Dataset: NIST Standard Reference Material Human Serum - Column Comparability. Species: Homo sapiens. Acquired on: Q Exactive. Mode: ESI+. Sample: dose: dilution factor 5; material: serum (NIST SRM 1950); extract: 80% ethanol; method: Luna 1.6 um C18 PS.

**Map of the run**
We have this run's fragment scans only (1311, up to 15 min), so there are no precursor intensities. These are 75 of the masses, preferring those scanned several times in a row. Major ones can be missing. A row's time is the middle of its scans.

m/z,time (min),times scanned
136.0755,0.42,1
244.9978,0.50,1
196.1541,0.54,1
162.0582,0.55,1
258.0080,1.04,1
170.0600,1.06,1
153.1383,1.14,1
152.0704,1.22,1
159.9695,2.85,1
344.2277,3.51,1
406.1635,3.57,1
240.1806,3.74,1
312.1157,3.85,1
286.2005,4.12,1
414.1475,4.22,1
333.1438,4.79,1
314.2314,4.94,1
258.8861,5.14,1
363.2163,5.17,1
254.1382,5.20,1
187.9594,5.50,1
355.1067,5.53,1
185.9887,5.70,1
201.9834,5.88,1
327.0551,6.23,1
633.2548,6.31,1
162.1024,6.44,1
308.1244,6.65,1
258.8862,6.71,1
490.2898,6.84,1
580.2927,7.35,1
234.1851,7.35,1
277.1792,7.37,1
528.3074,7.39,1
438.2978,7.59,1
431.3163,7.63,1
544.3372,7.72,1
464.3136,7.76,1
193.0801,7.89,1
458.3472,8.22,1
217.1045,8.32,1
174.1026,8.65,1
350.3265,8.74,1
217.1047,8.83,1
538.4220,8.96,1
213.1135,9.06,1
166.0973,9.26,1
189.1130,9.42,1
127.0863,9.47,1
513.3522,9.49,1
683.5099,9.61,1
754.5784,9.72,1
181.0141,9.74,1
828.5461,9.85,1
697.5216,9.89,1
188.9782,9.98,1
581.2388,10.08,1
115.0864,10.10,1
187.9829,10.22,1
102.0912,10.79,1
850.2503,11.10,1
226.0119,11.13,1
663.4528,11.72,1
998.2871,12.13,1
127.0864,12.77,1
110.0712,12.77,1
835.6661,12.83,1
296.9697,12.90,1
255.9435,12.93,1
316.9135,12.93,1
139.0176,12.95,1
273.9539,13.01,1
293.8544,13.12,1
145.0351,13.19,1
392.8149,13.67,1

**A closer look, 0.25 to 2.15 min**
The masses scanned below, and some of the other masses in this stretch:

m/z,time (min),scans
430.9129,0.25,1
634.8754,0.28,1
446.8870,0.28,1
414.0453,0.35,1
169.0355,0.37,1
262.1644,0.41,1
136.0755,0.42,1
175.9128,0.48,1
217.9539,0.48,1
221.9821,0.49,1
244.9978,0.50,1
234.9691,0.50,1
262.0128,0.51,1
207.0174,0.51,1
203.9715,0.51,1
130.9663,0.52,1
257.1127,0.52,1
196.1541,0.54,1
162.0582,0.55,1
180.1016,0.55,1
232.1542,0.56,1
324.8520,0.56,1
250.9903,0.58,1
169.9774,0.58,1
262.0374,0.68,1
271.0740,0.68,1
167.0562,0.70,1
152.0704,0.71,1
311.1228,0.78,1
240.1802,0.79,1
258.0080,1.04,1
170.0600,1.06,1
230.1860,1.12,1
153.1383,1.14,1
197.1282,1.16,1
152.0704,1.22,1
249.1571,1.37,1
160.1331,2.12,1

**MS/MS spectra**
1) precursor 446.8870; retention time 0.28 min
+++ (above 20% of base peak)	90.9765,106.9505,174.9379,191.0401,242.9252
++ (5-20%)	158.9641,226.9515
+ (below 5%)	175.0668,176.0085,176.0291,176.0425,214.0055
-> Reads as inorganic or metal-containing ion.

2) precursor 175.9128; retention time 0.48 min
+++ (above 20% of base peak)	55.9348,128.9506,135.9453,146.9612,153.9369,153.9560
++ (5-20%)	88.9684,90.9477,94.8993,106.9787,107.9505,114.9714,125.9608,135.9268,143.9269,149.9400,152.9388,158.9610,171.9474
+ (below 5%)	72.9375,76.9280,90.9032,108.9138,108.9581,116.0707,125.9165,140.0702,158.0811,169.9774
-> Reads as inorganic or metal-containing ion.

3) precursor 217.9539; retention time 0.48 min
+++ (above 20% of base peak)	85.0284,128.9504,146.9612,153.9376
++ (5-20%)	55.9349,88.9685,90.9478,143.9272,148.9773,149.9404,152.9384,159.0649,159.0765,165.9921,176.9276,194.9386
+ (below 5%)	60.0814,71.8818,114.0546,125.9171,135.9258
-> Reads as inorganic or metal-containing ion.

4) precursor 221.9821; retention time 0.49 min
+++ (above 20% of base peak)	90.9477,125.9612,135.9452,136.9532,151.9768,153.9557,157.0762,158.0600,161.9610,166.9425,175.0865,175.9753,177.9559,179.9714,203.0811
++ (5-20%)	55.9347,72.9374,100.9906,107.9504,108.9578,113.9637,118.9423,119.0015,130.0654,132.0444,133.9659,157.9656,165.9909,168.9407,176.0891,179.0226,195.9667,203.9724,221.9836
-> Reads as inorganic or metal-containing ion.

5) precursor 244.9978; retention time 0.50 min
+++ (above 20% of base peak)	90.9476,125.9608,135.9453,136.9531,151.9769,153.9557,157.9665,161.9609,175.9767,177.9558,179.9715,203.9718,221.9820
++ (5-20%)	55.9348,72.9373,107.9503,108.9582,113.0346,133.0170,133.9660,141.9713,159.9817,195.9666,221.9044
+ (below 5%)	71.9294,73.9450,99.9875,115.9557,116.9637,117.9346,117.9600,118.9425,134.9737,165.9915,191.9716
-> Reads as inorganic or metal-containing ion.

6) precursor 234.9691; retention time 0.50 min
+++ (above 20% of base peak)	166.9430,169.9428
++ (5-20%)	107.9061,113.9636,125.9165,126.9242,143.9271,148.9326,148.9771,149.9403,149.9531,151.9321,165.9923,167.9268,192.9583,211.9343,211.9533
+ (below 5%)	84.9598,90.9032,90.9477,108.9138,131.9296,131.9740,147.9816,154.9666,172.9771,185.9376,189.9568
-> Reads as inorganic or metal-containing ion.

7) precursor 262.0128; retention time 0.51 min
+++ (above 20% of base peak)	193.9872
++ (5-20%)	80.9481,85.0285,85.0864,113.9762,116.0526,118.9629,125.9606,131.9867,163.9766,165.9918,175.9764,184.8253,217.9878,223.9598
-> Reads as inorganic or metal-containing ion.

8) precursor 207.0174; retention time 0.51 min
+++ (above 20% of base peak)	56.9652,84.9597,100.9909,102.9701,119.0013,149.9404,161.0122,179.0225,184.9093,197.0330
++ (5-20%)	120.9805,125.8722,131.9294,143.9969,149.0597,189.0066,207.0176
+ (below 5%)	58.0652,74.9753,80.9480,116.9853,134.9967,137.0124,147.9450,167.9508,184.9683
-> Reads as calcium adduct ion (CaC5H11O6+).

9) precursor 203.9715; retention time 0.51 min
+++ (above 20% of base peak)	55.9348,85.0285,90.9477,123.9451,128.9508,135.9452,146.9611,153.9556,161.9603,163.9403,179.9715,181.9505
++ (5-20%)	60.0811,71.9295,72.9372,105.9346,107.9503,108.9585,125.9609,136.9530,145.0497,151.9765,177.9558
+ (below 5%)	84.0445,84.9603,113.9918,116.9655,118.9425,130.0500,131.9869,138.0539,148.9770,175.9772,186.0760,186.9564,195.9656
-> Reads as inorganic or metal-containing ion.

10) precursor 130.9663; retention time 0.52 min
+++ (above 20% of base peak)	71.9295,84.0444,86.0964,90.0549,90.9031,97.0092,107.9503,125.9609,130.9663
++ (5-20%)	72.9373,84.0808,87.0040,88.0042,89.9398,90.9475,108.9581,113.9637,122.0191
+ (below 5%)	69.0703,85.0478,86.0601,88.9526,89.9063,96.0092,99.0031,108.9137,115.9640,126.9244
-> Reads as iron adduct ion (FeC2H5NO2+).

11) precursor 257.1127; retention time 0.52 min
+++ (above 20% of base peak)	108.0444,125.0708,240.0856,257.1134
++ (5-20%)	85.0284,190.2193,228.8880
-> Mass differences fit NH3 to 240.0856, C5H8O4 to 125.0708. Tentatively 1-(beta-Ribofuranosyl)-1,4-dihydronicotinamide, NC(=O)C1=CN(C2OC(CO)C(O)C2O)C=CC1 (C11H16N2O5, [M+H]+).
Chance of each structure for C11H16N2O5 [M+H]+:
  1-(beta-Ribofuranosyl)-1,4-dihydronicotinamide, NC(=O)C1=CN(C2OC(CO)C(O)C2O)C=CC1 (0.56)
  NC(=O)C1=CN(C2(O)COC(CO)C2O)C=CC1 (0.03)
  other (0.41)

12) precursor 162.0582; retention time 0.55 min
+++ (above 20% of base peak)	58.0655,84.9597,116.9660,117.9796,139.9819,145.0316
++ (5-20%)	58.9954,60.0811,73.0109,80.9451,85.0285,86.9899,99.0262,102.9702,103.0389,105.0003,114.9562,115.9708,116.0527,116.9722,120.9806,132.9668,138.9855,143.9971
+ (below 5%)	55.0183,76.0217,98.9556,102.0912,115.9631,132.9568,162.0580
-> Mass differences fit NH3 to 145.0316. C6H12NO2S+; most likely C6H11NO2S as [M+H]+. No structure assigned. Some main peaks are unassigned, so the spectrum may be mixed.

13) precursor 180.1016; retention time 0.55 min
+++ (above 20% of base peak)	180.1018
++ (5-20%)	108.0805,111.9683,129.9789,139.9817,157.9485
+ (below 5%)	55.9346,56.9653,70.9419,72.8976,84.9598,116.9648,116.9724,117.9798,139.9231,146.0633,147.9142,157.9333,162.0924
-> C10H14NO2+; most likely C10H13NO2 as [M+H]+. No structure assigned.

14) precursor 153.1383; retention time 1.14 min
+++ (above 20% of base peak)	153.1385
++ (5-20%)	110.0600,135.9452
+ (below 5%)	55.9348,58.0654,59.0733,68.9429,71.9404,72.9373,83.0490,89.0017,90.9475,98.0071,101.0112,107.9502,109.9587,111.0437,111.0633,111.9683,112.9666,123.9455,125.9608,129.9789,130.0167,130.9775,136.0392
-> Tentative composition C9H17N2+. Another ion of the same compound would help confirm this.

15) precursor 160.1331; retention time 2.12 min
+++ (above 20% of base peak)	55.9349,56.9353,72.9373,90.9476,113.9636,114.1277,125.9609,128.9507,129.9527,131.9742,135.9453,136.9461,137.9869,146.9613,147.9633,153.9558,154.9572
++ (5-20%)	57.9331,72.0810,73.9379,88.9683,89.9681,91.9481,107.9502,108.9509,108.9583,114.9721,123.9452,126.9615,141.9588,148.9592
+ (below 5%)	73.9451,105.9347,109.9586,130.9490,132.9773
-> Mass differences fit CH2O2 to 114.1277. Composition C8H18NO2+; not identified further. Some main peaks are unassigned, so the spectrum may be mixed.

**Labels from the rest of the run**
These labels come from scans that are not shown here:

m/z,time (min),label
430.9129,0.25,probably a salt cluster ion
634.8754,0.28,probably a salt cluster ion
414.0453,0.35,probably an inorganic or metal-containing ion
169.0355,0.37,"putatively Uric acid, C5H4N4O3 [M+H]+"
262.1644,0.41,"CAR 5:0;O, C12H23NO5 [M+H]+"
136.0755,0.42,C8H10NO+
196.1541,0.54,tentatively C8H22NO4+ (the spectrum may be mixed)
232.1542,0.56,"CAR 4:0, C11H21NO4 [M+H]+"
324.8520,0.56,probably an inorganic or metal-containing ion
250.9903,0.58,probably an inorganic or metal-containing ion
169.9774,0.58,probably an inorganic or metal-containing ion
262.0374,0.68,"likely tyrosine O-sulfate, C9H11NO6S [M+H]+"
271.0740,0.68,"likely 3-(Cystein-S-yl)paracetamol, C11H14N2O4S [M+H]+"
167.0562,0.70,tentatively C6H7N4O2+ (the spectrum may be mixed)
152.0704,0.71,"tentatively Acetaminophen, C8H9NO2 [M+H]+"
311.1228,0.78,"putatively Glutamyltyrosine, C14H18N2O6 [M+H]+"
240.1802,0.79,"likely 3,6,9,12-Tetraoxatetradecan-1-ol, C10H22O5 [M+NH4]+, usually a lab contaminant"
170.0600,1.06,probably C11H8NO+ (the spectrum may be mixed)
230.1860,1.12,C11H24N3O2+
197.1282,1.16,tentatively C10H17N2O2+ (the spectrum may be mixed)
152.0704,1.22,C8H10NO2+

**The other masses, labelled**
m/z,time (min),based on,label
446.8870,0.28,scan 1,probably an inorganic or metal-containing ion
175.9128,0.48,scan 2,probably an inorganic or metal-containing ion
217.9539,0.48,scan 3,probably an inorganic or metal-containing ion
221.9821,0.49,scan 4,probably an inorganic or metal-containing ion
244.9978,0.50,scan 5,probably an inorganic or metal-containing ion
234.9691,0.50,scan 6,probably an inorganic or metal-containing ion
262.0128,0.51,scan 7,probably an inorganic or metal-containing ion
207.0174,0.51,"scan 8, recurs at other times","probably a calcium adduct ion (perhaps background, or a peak's tail)"
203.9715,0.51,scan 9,probably an inorganic or metal-containing ion
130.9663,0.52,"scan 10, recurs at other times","probably an iron adduct ion (perhaps background, or a peak's tail)"
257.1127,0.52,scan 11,"tentatively 1-(beta-Ribofuranosyl)-1,4-dihydronicotinamide, C11H16N2O5 [M+H]+"
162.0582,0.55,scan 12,probably C6H11NO2S [M+H]+ (the spectrum may be mixed)
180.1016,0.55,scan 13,probably C10H13NO2 [M+H]+
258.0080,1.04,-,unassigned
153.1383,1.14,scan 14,tentatively C9H17N2+
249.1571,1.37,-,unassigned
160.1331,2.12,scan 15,probably C8H18NO2+ (the spectrum may be mixed)